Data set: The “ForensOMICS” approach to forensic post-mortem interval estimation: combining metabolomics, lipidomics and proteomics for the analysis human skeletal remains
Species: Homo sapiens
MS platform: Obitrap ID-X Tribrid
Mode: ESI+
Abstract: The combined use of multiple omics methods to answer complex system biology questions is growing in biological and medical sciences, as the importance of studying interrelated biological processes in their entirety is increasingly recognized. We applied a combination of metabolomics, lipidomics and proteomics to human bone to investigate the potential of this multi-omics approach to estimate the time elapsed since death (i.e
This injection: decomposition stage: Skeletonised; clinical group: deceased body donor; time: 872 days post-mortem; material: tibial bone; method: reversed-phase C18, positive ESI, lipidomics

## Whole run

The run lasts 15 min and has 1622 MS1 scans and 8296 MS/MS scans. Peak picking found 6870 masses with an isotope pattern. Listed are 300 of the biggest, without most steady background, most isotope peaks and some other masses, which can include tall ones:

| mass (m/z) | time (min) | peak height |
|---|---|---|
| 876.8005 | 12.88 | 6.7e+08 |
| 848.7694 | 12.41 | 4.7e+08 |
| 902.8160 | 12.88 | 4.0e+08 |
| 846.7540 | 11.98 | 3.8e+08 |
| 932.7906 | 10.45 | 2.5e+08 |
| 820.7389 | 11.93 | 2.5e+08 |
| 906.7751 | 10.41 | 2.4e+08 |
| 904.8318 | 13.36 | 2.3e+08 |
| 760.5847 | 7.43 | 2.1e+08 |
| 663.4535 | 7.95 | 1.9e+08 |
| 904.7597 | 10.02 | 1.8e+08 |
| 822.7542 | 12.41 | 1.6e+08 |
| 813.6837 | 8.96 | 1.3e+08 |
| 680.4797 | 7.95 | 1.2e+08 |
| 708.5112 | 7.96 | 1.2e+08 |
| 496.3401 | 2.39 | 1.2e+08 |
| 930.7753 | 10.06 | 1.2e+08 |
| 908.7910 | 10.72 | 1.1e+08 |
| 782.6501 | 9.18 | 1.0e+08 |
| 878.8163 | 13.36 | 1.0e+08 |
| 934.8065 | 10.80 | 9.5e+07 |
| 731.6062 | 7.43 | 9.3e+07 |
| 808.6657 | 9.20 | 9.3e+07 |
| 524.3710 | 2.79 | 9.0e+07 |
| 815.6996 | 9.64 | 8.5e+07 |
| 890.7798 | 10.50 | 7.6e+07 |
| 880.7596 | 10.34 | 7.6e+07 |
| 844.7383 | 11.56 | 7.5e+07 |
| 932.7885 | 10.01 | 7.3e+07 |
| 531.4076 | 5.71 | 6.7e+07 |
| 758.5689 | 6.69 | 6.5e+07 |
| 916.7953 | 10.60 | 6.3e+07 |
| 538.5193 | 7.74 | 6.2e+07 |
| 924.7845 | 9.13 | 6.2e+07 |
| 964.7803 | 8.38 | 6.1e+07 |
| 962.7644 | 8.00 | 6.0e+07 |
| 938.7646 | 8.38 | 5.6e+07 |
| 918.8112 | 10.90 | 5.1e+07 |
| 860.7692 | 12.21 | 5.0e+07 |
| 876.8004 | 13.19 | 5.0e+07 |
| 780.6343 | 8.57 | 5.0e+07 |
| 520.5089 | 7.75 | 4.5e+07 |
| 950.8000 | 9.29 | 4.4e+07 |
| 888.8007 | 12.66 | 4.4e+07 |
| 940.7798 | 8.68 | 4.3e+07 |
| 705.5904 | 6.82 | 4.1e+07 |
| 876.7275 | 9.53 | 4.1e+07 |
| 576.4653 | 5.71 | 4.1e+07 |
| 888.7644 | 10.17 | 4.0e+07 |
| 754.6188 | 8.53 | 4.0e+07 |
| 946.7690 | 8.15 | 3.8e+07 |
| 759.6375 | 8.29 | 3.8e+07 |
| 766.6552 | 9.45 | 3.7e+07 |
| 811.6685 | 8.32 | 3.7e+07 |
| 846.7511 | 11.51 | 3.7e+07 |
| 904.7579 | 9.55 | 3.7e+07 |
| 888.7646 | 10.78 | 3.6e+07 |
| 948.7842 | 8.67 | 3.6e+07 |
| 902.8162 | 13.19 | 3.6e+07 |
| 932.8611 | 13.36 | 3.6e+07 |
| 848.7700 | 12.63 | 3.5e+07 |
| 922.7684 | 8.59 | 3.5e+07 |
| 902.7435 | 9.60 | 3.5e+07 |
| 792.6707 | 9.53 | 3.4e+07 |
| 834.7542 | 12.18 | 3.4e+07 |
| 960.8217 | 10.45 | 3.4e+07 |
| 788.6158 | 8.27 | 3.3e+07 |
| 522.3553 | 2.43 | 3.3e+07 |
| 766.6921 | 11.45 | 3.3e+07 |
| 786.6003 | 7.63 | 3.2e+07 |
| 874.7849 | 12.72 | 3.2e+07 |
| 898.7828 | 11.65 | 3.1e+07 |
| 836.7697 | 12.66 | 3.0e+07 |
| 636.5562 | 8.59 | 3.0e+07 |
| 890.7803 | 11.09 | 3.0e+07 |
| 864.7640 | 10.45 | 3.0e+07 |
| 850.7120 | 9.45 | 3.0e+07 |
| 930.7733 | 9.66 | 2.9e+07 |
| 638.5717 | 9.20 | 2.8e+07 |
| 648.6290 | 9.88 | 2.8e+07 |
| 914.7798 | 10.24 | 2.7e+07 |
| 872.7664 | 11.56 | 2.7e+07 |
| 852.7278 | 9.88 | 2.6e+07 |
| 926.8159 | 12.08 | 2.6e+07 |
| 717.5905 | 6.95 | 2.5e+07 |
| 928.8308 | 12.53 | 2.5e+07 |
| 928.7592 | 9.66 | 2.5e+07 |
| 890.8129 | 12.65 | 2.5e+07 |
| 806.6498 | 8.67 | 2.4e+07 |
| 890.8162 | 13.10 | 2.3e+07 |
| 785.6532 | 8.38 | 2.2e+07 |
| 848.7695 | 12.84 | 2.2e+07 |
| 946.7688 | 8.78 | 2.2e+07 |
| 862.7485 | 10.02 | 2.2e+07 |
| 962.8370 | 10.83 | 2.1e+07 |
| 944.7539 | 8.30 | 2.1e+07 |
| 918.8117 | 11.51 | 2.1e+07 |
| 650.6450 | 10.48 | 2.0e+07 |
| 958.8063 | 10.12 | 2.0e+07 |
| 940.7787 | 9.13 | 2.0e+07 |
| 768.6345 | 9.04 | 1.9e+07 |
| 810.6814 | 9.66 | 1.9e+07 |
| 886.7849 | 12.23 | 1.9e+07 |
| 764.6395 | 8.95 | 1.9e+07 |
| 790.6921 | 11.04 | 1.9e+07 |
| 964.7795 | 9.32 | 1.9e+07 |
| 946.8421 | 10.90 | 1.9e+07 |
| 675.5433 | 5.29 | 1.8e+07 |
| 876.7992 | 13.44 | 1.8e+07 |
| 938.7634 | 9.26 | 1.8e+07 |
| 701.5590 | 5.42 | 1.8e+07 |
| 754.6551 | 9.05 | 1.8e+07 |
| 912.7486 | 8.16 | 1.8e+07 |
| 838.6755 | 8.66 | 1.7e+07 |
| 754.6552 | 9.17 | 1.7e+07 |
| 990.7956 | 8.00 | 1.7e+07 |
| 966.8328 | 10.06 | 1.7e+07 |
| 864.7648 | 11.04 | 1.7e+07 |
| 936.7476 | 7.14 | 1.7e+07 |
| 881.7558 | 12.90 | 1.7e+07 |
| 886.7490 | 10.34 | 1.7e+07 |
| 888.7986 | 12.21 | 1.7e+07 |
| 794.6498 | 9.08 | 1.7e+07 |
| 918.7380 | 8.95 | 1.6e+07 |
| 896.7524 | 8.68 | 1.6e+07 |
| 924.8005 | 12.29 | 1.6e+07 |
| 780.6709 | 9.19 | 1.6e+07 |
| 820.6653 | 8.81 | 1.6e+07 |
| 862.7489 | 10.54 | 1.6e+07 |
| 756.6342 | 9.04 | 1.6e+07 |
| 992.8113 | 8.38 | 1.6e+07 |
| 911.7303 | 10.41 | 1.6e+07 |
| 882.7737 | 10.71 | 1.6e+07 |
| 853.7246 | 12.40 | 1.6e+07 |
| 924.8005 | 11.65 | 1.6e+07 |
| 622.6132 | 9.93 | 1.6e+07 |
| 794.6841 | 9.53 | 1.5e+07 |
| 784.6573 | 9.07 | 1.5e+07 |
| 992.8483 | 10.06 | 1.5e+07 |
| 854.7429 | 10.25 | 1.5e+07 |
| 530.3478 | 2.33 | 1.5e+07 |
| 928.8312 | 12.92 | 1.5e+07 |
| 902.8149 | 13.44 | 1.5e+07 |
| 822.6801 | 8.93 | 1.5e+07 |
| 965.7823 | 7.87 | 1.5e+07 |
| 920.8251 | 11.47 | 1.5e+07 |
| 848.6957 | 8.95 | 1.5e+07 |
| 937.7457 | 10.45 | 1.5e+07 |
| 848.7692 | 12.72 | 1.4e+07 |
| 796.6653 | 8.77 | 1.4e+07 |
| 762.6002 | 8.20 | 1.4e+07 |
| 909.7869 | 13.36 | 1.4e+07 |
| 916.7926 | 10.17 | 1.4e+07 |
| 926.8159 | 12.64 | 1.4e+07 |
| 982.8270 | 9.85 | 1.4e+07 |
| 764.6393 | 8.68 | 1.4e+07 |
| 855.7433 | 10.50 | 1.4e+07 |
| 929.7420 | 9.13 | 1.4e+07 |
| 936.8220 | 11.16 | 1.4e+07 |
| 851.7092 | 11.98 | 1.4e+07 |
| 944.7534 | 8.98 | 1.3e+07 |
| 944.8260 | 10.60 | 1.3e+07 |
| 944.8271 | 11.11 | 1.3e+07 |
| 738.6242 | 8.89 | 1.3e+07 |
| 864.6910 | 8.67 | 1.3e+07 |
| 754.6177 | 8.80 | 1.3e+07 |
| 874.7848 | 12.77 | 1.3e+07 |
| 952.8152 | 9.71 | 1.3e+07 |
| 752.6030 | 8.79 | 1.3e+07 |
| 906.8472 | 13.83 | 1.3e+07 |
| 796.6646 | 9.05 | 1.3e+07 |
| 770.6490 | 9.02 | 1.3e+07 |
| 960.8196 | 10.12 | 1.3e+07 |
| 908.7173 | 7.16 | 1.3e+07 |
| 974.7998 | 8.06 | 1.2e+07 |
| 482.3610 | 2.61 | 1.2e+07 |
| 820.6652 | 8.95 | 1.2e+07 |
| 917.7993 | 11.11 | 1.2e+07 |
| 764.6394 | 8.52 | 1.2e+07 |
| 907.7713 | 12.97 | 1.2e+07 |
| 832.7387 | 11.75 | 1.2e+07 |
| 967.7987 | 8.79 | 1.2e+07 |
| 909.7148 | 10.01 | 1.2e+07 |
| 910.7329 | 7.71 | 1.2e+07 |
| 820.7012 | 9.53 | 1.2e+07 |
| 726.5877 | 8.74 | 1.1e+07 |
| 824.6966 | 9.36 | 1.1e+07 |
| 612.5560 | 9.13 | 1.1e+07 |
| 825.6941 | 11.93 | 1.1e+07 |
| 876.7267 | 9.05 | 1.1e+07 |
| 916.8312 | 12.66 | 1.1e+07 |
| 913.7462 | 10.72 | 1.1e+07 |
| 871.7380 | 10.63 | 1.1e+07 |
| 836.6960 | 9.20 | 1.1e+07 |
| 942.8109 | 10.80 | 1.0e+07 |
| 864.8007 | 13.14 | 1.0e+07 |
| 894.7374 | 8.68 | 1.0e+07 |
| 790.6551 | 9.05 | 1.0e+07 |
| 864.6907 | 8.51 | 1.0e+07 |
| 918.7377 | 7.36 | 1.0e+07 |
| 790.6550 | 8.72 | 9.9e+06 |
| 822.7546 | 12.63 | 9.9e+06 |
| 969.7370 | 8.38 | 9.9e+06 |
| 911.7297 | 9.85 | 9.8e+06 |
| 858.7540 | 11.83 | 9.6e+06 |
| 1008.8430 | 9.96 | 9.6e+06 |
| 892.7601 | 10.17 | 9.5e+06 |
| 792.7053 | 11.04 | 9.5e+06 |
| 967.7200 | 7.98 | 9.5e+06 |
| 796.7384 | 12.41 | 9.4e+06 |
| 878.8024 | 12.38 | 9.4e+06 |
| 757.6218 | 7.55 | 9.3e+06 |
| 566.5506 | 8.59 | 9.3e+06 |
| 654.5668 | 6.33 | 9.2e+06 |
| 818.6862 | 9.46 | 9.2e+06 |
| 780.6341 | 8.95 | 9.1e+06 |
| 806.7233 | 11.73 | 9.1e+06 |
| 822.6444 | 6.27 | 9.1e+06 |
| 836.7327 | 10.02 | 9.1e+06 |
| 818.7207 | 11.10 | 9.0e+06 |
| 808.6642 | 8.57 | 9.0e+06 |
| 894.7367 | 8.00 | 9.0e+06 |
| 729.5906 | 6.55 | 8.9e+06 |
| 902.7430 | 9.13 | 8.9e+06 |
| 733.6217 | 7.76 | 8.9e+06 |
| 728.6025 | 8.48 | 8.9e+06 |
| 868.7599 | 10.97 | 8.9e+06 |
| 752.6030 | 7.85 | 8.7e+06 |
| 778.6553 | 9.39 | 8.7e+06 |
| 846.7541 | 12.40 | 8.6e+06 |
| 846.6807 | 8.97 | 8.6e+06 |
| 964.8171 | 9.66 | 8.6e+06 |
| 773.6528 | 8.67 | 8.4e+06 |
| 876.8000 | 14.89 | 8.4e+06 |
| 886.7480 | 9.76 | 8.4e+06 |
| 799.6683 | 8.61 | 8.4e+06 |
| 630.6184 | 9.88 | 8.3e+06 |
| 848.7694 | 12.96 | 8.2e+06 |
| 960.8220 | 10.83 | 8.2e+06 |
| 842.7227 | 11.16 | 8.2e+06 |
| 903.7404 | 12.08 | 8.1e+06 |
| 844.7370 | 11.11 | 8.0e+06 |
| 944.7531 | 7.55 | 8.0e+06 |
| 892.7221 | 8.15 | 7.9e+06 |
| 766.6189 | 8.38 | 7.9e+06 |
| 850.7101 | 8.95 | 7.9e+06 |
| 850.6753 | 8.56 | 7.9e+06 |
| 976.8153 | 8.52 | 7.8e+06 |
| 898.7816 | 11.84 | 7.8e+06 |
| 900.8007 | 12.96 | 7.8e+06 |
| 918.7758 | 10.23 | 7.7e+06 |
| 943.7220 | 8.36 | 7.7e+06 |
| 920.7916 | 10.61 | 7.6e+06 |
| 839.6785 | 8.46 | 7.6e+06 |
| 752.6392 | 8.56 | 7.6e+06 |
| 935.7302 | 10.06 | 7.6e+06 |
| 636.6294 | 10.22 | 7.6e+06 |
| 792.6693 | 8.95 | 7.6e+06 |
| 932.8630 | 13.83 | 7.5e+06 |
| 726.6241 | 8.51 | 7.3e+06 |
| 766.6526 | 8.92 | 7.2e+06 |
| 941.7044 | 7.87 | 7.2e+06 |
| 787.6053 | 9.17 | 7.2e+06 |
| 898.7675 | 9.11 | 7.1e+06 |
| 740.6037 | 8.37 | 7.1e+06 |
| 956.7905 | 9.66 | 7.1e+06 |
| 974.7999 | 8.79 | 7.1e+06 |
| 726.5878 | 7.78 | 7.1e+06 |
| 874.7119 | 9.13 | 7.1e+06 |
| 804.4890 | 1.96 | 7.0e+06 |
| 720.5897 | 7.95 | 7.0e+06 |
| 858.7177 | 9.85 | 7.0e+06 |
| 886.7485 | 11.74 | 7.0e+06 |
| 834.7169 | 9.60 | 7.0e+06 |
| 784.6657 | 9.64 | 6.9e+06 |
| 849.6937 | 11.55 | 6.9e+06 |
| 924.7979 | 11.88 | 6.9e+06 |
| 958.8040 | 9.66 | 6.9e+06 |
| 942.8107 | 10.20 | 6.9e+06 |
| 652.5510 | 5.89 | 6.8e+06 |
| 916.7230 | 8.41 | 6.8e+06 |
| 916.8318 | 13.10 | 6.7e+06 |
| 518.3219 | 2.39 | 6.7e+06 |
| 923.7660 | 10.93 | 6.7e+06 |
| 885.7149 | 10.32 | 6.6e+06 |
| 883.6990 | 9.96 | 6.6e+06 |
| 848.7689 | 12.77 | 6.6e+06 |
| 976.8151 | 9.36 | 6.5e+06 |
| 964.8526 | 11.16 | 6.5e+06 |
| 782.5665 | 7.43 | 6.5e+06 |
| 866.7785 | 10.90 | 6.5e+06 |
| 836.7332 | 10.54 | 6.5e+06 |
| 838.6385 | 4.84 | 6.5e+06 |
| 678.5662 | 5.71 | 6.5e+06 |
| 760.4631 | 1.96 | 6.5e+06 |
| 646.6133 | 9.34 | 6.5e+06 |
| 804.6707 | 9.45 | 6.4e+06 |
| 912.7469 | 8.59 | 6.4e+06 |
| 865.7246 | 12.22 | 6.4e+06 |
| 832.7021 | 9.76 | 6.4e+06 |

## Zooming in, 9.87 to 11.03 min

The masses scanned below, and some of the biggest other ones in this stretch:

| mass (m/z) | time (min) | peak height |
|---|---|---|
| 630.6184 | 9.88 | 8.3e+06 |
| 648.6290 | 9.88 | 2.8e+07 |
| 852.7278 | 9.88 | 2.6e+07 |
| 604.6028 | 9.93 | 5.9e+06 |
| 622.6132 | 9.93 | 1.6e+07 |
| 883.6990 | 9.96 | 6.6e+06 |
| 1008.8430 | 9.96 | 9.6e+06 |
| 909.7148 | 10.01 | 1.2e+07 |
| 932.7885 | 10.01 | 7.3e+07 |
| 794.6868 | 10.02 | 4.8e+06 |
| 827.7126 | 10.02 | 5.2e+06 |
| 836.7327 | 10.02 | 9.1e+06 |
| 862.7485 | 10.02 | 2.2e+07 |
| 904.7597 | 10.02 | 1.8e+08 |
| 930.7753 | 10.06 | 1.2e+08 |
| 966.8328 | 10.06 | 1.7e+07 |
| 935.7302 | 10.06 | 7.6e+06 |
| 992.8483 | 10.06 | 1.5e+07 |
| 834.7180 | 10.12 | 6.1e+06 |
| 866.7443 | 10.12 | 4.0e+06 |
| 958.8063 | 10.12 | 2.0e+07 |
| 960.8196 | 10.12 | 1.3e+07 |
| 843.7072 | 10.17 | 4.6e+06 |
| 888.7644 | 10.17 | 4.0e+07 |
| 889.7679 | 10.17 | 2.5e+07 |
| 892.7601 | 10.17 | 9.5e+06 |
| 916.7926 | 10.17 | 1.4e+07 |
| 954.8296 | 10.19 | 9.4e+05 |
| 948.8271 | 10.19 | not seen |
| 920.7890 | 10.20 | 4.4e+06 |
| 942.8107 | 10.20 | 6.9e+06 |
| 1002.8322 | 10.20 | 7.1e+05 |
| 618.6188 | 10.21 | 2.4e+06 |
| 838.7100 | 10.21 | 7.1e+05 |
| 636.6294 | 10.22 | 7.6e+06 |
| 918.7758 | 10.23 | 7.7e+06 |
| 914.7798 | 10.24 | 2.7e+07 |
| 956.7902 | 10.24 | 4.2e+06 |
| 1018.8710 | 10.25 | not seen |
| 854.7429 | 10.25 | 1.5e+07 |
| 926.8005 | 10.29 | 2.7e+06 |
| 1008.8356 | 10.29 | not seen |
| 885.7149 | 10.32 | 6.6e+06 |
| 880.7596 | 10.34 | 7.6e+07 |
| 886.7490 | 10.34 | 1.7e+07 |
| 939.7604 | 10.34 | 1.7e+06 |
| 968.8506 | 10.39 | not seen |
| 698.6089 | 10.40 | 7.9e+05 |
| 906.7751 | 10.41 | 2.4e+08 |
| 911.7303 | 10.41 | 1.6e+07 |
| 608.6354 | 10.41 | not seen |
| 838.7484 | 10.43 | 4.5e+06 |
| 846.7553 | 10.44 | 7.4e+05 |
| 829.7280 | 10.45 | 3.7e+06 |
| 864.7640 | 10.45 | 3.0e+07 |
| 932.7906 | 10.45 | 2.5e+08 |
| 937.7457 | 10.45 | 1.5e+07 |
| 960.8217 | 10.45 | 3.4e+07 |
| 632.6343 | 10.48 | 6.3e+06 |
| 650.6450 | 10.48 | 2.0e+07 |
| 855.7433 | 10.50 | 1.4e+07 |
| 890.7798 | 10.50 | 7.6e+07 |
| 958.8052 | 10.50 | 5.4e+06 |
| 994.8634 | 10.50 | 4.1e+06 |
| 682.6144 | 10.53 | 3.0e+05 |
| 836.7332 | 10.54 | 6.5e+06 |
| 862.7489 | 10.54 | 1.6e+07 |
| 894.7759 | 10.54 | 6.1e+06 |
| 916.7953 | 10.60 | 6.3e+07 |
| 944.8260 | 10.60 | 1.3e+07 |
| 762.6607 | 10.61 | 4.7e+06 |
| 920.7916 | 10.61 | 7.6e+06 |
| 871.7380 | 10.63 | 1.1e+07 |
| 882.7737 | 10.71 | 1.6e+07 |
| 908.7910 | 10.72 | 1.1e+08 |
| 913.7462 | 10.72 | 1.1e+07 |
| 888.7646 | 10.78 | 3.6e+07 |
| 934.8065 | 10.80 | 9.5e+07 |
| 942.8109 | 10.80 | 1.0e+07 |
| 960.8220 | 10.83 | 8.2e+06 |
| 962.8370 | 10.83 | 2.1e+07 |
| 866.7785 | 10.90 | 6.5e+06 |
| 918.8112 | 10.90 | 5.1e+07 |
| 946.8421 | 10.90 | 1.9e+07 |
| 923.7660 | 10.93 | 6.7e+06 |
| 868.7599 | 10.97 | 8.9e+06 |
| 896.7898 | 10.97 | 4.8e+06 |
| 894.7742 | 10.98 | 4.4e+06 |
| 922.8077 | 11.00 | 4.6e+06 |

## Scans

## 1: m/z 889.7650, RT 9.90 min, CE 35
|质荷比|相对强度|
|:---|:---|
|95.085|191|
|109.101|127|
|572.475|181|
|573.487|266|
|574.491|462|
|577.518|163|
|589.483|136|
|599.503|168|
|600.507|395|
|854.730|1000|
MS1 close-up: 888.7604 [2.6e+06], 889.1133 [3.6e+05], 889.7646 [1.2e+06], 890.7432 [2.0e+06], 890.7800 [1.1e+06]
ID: Tentative composition C55H102NO7+.

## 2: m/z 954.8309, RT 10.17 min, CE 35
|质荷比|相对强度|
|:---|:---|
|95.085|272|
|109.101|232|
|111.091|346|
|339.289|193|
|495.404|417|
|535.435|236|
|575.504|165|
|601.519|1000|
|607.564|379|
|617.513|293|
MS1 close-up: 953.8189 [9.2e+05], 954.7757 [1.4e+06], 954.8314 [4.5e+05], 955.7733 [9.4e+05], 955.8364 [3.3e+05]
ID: By mass alone: 111.091 C6H11N2+, 109.101 C8H13+, 95.085 C7H11+. Formula: undetermined. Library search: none. The spectrum may be mixed.

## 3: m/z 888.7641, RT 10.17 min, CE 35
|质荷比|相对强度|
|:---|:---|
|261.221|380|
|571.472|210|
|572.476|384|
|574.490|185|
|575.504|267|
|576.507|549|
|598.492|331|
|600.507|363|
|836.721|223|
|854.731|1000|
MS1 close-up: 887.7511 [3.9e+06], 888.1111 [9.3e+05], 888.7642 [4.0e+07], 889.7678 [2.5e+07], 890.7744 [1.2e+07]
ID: Tentative composition C55H102NO7+.
Peak formulas, by exact mass:
- 854.731 C55H98O6+•
- 836.721 C55H96O5+•
- 600.507 C39H68O4+•
- 575.504 C37H67O4+
- 571.472 C37H63O4+
- 261.221 C18H29O+

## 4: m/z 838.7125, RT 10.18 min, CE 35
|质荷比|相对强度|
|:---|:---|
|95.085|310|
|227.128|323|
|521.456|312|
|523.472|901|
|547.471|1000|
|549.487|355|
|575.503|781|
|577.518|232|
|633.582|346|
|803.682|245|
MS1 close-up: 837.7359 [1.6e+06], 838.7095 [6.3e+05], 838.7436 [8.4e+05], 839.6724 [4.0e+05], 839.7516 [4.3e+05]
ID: Tentative composition C50H96NO8+. This ion alone may not settle the call. Confidence 0.76. The spectrum may be mixed.
Peak formulas, by exact mass:
- 633.582 C41H77O4+
- 577.518 C37H69O4+
- 575.503 C37H67O4+
- 549.487 C35H65O4+
- 547.471 C35H63O4+
- 523.472 C33H63O4+
- 521.456 C33H61O4+
- 227.128 C12H19O4+
- 95.085 C7H11+

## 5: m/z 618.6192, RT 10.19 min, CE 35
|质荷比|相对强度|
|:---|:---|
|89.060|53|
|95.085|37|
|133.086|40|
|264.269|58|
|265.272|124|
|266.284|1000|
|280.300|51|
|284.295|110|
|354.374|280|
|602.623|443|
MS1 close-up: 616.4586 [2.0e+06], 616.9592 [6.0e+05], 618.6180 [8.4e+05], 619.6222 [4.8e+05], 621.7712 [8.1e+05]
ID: Tentative composition C41H80NO2+. Confidence 0.59.
Peak formulas, by exact mass:
- 354.374 C23H48NO+
- 284.295 C18H38NO+
- 280.300 C19H38N+
- 266.284 C18H36N+
- 264.269 C18H34N+

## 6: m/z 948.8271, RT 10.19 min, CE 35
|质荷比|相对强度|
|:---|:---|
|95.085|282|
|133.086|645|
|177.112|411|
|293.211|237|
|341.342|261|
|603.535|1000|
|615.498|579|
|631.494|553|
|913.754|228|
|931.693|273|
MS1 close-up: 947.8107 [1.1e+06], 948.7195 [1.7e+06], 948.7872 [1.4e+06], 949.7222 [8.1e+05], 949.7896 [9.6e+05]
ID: By mass alone: 95.085 C7H11+. Formula: undetermined. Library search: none.

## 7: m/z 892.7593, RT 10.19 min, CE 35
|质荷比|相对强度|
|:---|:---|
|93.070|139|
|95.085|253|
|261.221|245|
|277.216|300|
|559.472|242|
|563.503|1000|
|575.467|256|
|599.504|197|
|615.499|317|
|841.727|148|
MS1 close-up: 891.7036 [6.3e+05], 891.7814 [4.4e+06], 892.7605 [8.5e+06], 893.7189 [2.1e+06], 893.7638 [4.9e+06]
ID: Ion C54H102NO8+, likely [M+NH4]+ of C54H98O8; structure open. Confidence 0.88.
Peak formulas, by exact mass:
- 575.467 C36H63O5+
- 563.503 C36H67O4+
- 559.472 C36H63O4+
- 277.216 C18H29O2+
- 261.221 C18H29O+
- 95.085 C7H11+
- 93.070 C7H9+

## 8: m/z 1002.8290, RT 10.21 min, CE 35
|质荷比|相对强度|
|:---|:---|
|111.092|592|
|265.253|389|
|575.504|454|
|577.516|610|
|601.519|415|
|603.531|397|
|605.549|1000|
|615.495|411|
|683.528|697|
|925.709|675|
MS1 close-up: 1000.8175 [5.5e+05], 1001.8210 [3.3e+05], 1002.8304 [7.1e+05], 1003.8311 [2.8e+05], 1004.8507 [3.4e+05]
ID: By mass alone: 111.092 C6H11N2+. Formula: undetermined. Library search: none.

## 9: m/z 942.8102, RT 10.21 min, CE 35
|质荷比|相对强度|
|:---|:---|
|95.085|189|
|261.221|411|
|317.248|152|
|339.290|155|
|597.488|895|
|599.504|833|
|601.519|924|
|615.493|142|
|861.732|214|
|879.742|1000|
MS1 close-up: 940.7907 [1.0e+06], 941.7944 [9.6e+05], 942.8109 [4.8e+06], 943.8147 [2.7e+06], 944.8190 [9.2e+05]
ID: Ion C59H108NO7+, likely [M+NH4]+ of C59H104O7; structure open. Confidence 0.82.
Peak formulas, by exact mass:
- 879.742 C57H99O6+
- 861.732 C57H97O5+
- 601.519 C39H69O4+
- 599.504 C39H67O4+
- 597.488 C39H65O4+
- 339.290 C21H39O3+
- 317.248 C21H33O2+
- 261.221 C18H29O+
- 95.085 C7H11+

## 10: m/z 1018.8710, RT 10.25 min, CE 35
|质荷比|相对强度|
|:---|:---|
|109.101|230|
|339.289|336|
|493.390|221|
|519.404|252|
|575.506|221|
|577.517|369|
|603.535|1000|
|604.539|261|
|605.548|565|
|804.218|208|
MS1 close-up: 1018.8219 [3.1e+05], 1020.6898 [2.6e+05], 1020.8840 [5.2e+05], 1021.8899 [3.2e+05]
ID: By mass alone: 109.101 C8H13+. Formula: undetermined. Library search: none.

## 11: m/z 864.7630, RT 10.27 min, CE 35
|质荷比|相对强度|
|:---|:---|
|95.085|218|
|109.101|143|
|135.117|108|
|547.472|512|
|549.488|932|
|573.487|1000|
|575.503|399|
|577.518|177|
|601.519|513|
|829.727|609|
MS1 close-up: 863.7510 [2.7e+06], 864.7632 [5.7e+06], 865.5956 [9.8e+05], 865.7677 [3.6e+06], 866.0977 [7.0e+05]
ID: Composition C53H102NO7+; not identified further. Confidence 0.96. Likely class: Glycerolipids.
Peak formulas, by exact mass:
- 829.727 C53H97O6+
- 577.518 C37H69O4+
- 575.503 C37H67O4+
- 549.488 C35H65O4+
- 547.472 C35H63O4+
- 109.101 C8H13+
- 95.085 C7H11+

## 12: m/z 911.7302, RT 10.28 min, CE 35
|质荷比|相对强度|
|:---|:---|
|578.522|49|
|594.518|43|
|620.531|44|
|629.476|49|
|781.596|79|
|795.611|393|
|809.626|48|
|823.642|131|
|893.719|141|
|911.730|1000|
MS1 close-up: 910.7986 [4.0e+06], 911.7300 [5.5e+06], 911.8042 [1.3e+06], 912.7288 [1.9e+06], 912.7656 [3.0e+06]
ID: Tentative composition C55H100NaO8+.
Peak formulas, by exact mass:
- 911.730 precursor
- 893.719 C55H98NaO7+
- 823.642 C50H88NaO7+
- 809.626 C49H86NaO7+
- 795.611 C48H84NaO7+
- 781.596 C47H82NaO7+

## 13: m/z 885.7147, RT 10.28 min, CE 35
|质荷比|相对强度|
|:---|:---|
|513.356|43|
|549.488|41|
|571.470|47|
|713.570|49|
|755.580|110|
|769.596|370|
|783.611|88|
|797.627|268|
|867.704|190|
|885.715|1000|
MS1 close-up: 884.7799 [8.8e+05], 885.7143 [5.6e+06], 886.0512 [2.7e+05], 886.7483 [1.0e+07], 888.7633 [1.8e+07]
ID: Tentative composition C53H98NaO8+.
Peak formulas, by exact mass:
- 885.715 precursor
- 867.704 C53H96NaO7+
- 797.627 C48H86NaO7+
- 783.611 C47H84NaO7+
- 769.596 C46H82NaO7+
- 755.580 C45H80NaO7+
- 713.570 C43H78NaO6+
- 549.488 C35H65O4+
- 513.356 C30H50NaO5+

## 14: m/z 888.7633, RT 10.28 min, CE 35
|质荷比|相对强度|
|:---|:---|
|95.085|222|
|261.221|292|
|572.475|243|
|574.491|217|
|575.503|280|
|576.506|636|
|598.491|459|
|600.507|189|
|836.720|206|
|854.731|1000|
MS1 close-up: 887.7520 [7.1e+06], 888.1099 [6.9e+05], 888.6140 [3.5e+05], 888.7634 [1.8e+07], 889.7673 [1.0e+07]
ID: Tentative composition C55H102NO7+.
Peak formulas, by exact mass:
- 854.731 C55H98O6+•
- 836.720 C55H96O5+•
- 575.503 C37H67O4+
- 261.221 C18H29O+
- 95.085 C7H11+

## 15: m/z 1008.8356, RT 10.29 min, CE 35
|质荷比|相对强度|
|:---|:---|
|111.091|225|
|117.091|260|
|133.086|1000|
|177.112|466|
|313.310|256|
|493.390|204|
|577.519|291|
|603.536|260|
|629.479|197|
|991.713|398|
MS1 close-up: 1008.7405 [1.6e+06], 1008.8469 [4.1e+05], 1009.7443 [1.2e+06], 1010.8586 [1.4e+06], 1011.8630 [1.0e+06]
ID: By mass alone: 117.091 C6H13O2+, 111.091 C6H11N2+. Formula: undetermined. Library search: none.

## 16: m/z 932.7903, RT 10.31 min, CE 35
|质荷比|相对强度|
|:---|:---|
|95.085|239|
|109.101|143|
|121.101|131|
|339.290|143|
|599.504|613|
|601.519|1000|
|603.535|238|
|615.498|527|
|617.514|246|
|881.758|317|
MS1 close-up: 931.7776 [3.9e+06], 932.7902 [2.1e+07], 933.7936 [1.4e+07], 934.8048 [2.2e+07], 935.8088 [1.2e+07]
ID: Ion C57H106NO8+, likely [M+NH4]+ of C57H102O8; structure open. Confidence 0.95.
Peak formulas, by exact mass:
- 617.514 C39H69O5+
- 615.498 C39H67O5+
- 603.535 C39H71O4+
- 601.519 C39H69O4+
- 599.504 C39H67O4+
- 339.290 C21H39O3+
- 109.101 C8H13+
- 95.085 C7H11+

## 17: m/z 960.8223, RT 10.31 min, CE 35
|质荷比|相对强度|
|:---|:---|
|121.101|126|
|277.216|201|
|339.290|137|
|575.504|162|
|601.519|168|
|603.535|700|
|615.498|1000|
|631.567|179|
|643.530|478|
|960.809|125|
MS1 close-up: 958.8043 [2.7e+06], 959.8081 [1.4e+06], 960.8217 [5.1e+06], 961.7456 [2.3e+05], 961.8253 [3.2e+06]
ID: Tentative composition C59H110NO8+.
Peak formulas, by exact mass:
- 643.530 C41H71O5+
- 631.567 C41H75O4+
- 615.498 C39H67O5+
- 603.535 C39H71O4+
- 601.519 C39H69O4+
- 575.504 C37H67O4+
- 339.290 C21H39O3+
- 277.216 C18H29O2+

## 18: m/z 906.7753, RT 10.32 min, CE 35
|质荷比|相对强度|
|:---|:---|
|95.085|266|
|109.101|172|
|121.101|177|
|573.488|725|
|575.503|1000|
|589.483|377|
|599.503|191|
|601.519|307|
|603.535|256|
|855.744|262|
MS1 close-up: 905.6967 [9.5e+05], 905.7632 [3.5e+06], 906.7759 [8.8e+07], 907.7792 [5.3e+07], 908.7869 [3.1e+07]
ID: Tentative composition C55H104NO8+.
Peak formulas, by exact mass:
- 603.535 C39H71O4+
- 601.519 C39H69O4+
- 589.483 C37H65O5+
- 575.503 C37H67O4+
- 573.488 C37H65O4+
- 109.101 C8H13+
- 95.085 C7H11+

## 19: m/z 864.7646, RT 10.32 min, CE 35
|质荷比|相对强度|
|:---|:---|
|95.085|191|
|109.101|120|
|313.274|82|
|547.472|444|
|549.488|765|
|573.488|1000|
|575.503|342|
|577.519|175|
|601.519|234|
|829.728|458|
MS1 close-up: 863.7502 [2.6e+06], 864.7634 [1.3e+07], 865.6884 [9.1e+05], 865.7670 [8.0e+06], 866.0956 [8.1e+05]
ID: Composition C53H102NO7+; not identified further. Confidence 0.96. Likely class: Glycerolipids.
Peak formulas, by exact mass:
- 829.728 C53H97O6+
- 577.519 C37H69O4+
- 575.503 C37H67O4+
- 549.488 C35H65O4+
- 547.472 C35H63O4+
- 313.274 C19H37O3+
- 109.101 C8H13+
- 95.085 C7H11+

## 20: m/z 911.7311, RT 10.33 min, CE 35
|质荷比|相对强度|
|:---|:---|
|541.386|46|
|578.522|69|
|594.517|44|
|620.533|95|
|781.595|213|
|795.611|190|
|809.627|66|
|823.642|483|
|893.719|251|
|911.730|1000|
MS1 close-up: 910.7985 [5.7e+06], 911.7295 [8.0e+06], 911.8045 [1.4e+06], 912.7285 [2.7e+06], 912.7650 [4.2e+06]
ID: Tentative composition C55H100NaO8+.
Peak formulas, by exact mass:
- 911.730 precursor
- 893.719 C55H98NaO7+
- 823.642 C50H88NaO7+
- 809.627 C49H86NaO7+
- 795.611 C48H84NaO7+
- 781.595 C47H82NaO7+
- 541.386 C32H54NaO5+

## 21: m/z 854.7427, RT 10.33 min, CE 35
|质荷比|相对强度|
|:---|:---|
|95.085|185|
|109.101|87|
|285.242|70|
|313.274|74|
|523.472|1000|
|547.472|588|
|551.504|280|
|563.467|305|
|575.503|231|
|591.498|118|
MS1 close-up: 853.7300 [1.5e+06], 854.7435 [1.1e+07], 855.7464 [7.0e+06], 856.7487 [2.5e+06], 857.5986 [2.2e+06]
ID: By mass alone: 109.101 C8H13+, 95.085 C7H11+. Formula: undetermined. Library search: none.

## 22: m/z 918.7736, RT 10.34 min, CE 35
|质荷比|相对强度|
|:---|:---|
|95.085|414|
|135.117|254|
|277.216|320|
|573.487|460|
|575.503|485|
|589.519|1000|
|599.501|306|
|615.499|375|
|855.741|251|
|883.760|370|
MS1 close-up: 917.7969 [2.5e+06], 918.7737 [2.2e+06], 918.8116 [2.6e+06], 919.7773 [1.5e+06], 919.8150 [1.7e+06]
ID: Tentative composition C56H104NO8+. This scan alone may not settle the call. Confidence 0.78. The spectrum may be mixed.
Peak formulas, by exact mass:
- 883.760 C56H101NO6+•
- 855.741 C55H99O6+
- 615.499 C39H67O5+
- 599.501 C39H67O4+
- 589.519 C38H69O4+
- 575.503 C37H67O4+
- 573.487 C37H65O4+
- 277.216 C18H29O2+
- 95.085 C7H11+

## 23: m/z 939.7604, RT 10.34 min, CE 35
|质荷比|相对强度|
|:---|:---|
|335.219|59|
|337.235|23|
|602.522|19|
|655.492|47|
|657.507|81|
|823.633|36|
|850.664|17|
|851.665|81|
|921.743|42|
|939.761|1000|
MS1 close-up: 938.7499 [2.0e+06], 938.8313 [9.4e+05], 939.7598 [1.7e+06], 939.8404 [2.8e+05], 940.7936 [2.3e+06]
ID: Tentative composition C57H104NaO8+. This ion alone may not settle the call. Confidence 0.80.
Peak formulas, by exact mass:
- 939.761 precursor
- 655.492 C39H68NaO6+
- 335.219 C18H32NaO4+

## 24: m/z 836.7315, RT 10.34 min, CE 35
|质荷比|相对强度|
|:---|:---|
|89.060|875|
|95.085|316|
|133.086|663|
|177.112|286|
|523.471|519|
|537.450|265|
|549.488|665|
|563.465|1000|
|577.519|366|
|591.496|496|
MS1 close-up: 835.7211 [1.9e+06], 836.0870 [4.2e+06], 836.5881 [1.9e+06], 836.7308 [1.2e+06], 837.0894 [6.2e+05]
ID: Tentative composition C51H98NO7+. The spectrum may be mixed.
Peak formulas, by exact mass:
- 591.496 C37H67O5+
- 577.519 C37H69O4+
- 563.465 C35H63O5+
- 549.488 C35H65O4+
- 537.450 C33H61O5+
- 523.471 C33H63O4+
- 95.085 C7H11+

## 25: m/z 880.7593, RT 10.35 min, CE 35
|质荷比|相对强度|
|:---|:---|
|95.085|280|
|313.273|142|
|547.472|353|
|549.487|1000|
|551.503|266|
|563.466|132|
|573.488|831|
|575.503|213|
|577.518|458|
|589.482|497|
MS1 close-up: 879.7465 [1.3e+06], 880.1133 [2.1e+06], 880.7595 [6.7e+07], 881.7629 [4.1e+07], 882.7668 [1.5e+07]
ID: Ion C53H102NO8+, likely [M+NH4]+ of C53H98O8; structure open. Confidence 0.92.
Peak formulas, by exact mass:
- 577.518 C37H69O4+
- 575.503 C37H67O4+
- 563.466 C35H63O5+
- 551.503 C35H67O4+
- 549.487 C35H65O4+
- 547.472 C35H63O4+
- 313.273 C19H37O3+
- 95.085 C7H11+

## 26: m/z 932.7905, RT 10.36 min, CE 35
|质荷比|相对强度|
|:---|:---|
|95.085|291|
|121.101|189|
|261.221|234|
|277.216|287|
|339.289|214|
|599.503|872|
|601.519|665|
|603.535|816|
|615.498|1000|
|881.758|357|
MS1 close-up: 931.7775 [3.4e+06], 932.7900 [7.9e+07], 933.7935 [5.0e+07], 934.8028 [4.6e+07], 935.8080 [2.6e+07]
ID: Ion C57H106NO8+, likely [M+NH4]+ of C57H102O8; structure open. Confidence 0.97.
Peak formulas, by exact mass:
- 615.498 C39H67O5+
- 603.535 C39H71O4+
- 601.519 C39H69O4+
- 599.503 C39H67O4+
- 339.289 C21H39O3+
- 277.216 C18H29O2+
- 261.221 C18H29O+
- 95.085 C7H11+

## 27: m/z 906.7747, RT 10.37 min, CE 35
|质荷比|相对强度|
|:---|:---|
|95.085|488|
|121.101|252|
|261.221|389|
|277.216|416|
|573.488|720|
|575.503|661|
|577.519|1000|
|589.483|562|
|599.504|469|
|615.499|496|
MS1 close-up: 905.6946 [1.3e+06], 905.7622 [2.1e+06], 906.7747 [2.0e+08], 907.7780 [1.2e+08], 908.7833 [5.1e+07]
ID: Tentative composition C55H104NO8+.
Peak formulas, by exact mass:
- 589.483 C37H65O5+
- 577.519 C37H69O4+
- 575.503 C37H67O4+
- 573.488 C37H65O4+
- 277.216 C18H29O2+
- 261.221 C18H29O+
- 95.085 C7H11+

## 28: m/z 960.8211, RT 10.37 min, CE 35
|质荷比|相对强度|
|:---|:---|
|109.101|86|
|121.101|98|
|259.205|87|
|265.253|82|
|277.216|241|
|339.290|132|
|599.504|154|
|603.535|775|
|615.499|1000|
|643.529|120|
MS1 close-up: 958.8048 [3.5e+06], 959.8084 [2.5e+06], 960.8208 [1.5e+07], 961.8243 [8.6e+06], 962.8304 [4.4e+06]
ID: Tentative composition C59H110NO8+.
Peak formulas, by exact mass:
- 643.529 C41H71O5+
- 615.499 C39H67O5+
- 603.535 C39H71O4+
- 599.504 C39H67O4+
- 339.290 C21H39O3+
- 277.216 C18H29O2+
- 265.253 C18H33O+
- 259.205 C18H27O+
- 109.101 C8H13+

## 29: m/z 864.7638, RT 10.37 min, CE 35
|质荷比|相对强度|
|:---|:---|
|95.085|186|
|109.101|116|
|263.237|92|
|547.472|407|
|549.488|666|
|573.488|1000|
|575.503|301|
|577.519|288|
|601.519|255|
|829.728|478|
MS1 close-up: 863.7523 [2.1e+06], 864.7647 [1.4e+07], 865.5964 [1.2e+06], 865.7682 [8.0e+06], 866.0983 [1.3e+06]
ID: Composition C53H102NO7+; not identified further. Confidence 0.96.
Peak formulas, by exact mass:
- 829.728 C53H97O6+
- 577.519 C37H69O4+
- 575.503 C37H67O4+
- 549.488 C35H65O4+
- 547.472 C35H63O4+
- 263.237 C18H31O+
- 109.101 C8H13+
- 95.085 C7H11+

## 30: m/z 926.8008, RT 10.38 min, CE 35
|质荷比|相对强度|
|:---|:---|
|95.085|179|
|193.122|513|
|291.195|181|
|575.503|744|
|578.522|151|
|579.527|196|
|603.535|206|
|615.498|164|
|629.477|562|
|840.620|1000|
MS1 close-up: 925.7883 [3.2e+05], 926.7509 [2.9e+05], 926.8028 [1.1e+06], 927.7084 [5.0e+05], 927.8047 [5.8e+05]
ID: By mass alone: 95.085 C7H11+. Formula: undetermined. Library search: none.

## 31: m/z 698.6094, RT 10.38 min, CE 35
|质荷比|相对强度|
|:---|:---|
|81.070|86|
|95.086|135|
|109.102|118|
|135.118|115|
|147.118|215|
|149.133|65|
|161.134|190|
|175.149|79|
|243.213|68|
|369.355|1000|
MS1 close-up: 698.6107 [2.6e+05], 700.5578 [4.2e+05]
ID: By mass alone: 95.086 C7H11+, 81.070 C6H9+. Formula: undetermined. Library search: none.

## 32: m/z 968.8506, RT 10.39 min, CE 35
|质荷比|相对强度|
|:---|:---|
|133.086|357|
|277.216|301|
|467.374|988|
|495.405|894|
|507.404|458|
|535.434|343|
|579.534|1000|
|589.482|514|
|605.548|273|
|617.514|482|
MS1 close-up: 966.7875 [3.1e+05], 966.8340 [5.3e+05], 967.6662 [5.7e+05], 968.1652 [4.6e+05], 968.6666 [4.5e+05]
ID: Formula: undetermined. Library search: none.

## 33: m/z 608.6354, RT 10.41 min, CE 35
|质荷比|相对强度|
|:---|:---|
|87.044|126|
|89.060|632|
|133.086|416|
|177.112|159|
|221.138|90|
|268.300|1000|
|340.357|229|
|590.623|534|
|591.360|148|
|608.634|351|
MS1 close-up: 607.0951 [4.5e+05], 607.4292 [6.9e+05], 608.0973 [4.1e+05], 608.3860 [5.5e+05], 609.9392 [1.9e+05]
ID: Ion C40H82NO2+, likely [M+H]+ of C40H81NO2; structure open. Confidence 0.91.
Peak formulas, by exact mass:
- 608.634 precursor
- 590.623 C40H80NO+
- 340.357 C22H46NO+
- 268.300 C18H38N+
- 87.044 C4H7O2+
Chance of each structure for C40H81NO2 [M+H]+:
- N-[(2S,3R)-3-hydroxyoctadecan-2-yl]docosanamide, CCCCCCCCCCCCCCCCCCCCCC(=O)NC(C)C(O)CCCCCCCCCCCCCCC: 0.16
- none of these: 0.84

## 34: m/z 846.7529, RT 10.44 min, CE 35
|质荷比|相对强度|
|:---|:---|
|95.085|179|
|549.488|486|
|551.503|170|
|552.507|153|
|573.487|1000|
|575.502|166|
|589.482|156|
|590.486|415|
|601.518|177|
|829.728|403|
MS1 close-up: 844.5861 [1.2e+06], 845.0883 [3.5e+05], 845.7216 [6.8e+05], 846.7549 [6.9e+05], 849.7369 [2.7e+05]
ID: Lipid: TG 50:3 (C53H96O6, [M+NH4]+).
Peak formulas, by exact mass:
- 829.728 C53H97O6+
- 601.518 C39H69O4+
- 589.482 C37H65O5+
- 575.502 C37H67O4+
- 573.487 C37H65O4+
- 551.503 C35H67O4+
- 549.488 C35H65O4+
- 95.085 C7H11+

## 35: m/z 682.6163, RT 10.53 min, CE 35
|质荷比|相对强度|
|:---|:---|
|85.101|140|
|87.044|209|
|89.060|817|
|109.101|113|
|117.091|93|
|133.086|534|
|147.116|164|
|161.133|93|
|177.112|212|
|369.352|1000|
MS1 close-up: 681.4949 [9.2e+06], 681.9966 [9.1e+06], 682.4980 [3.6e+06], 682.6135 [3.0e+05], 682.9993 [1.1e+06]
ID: Probably CE 18:2;O, C45H76O3, as [M+NH4]+. Confidence 0.71. The spectrum may be mixed.
Peak formulas, by exact mass:
- 369.352 C27H45+
- 161.133 C12H17+
- 147.116 C11H15+
- 117.091 C6H13O2+
- 109.101 C8H13+
- 87.044 C4H7O2+
- 85.101 C6H13+

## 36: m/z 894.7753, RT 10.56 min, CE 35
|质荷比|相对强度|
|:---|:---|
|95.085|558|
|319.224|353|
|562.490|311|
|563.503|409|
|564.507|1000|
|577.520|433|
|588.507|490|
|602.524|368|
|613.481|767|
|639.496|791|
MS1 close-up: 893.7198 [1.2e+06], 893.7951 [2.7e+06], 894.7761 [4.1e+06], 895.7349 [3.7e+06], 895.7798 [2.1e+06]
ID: By mass alone: 95.085 C7H11+. Formula: undetermined. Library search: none.

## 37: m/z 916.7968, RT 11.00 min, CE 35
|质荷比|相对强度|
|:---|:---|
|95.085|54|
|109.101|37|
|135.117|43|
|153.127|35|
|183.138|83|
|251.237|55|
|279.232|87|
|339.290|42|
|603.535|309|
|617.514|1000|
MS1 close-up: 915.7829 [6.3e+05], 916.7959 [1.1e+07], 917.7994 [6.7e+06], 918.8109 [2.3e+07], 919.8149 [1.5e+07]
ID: Tentative composition C57H106NO7+.
Peak formulas, by exact mass:
- 617.514 C39H69O5+
- 603.535 C39H71O4+
- 339.290 C21H39O3+
- 279.232 C18H31O2+
- 251.237 C17H31O+
- 183.138 C11H19O2+
- 95.085 C7H11+

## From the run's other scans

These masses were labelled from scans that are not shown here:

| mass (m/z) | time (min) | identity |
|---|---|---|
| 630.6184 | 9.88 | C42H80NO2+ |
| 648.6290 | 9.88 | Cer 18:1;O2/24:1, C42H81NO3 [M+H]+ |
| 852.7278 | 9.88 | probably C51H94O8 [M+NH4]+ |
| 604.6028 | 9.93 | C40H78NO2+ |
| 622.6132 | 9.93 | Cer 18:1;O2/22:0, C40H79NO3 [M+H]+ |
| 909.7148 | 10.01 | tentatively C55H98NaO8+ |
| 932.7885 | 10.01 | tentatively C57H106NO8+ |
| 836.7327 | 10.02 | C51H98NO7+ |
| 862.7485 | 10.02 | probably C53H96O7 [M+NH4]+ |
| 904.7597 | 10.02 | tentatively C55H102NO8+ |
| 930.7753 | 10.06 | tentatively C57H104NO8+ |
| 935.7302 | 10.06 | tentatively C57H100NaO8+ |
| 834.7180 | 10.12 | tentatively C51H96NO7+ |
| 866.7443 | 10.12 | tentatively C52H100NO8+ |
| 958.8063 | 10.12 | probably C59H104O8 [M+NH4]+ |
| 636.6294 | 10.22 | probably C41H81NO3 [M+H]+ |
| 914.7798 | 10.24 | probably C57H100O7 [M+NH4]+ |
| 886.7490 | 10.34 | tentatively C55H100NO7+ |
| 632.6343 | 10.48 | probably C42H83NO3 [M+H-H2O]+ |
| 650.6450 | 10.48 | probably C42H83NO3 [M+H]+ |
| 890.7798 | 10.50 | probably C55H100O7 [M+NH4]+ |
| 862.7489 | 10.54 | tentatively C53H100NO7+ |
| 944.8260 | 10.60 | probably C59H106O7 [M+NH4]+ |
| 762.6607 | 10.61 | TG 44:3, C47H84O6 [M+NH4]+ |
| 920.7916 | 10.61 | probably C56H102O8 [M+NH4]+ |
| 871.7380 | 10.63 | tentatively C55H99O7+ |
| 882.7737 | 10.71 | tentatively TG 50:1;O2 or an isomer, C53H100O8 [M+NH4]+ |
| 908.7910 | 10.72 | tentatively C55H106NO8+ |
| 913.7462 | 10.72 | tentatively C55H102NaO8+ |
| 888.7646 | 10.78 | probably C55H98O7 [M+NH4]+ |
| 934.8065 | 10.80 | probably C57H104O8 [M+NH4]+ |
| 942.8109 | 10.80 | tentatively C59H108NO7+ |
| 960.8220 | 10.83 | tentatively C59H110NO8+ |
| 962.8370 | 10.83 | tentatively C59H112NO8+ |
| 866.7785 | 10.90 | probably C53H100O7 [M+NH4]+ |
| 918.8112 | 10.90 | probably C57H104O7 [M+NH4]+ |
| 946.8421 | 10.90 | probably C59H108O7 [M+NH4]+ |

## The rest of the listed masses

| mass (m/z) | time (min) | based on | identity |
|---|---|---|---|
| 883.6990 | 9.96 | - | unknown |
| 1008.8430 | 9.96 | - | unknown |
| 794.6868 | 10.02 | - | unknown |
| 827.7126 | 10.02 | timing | probably [M+H-H2O]+ of the molecule that gives 862.7485 (C53H96O7) |
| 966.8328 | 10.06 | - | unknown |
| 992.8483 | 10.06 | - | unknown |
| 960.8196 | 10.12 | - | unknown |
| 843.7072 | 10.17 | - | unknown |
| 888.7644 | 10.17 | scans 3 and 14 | tentatively C55H102NO7+ |
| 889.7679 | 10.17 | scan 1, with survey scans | probably an isotope peak of 888.7644 |
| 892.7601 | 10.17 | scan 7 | probably C54H98O8 [M+NH4]+ |
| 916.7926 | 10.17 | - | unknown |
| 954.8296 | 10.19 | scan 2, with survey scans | probably an isotope peak of 953.8199 |
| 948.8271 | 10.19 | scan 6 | unknown |
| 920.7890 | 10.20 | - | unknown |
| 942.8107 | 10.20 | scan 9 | probably C59H104O7 [M+NH4]+ |
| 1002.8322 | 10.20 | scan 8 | unknown |
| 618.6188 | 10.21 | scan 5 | tentatively C41H80NO2+ |
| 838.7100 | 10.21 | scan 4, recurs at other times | tentatively C50H96NO8+ (the spectrum may be mixed) (perhaps background, or a peak's tail) |
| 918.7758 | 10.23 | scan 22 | tentatively C56H104NO8+ (the spectrum may be mixed) |
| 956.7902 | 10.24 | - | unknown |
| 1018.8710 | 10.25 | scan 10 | unknown |
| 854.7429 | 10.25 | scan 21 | unknown |
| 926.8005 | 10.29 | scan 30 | unknown |
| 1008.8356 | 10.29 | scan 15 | unknown |
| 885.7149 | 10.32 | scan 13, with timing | probably [M+Na]+ of the molecule that gives 880.7596 (C53H98O8) |
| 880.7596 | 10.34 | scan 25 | probably C53H98O8 [M+NH4]+ |
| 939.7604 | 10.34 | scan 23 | tentatively C57H104NaO8+ |
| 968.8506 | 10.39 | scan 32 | unknown |
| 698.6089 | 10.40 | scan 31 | unknown |
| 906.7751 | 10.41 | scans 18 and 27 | tentatively C55H104NO8+ |
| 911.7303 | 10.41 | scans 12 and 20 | tentatively C55H100NaO8+ |
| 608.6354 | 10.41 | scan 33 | probably C40H81NO2 [M+H]+ (not in the survey scan, so doubtful) |
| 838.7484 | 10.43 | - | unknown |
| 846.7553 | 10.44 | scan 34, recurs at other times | TG 50:3, C53H96O6 [M+NH4]+ (perhaps background, or a peak's tail) |
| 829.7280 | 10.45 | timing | probably an in-source fragment of the molecule that gives 864.7640 (C53H102NO7+) |
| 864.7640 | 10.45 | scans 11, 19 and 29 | C53H102NO7+ |
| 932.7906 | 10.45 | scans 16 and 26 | probably C57H102O8 [M+NH4]+ |
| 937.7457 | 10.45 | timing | probably [M+Na]+ of the molecule that gives 932.7906 (C57H102O8) |
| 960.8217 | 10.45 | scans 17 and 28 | tentatively C59H110NO8+ |
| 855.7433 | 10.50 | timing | probably [M+H-H2O]+ of the molecule that gives 890.7798 (C55H100O7) |
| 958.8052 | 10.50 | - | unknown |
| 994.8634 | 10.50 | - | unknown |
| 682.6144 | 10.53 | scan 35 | likely CE 18:2;O, C45H76O3 [M+NH4]+ (the spectrum may be mixed) |
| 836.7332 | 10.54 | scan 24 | tentatively C51H98NO7+ (the spectrum may be mixed) |
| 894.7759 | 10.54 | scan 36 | unknown |
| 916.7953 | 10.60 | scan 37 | tentatively C57H106NO7+ |
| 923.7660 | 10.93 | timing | probably [M+Na]+ of the molecule that gives 918.8112 (C57H104O7) |
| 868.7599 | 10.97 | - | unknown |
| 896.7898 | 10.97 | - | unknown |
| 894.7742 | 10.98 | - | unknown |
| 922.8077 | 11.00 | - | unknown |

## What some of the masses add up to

- At 10.02 min, 2 masses probably come from one molecule, C53H96O7: 862.7485 [M+NH4]+ and 827.7126 [M+H-H2O]+.
- At 10.34 min, 2 masses probably come from one molecule, C53H98O8: 880.7596 [M+NH4]+ and 885.7149 [M+Na]+.
- At 10.45 min, 2 masses probably come from one molecule, C57H102O8: 932.7906 [M+NH4]+ and 937.7457 [M+Na]+.
- At 10.50 min, 2 masses probably come from one molecule, C55H100O7: 890.7798 [M+NH4]+ and 855.7433 [M+H-H2O]+.
- At 10.90 min, 2 masses probably come from one molecule, C57H104O7: 918.8112 [M+NH4]+ and 923.7660 [M+Na]+.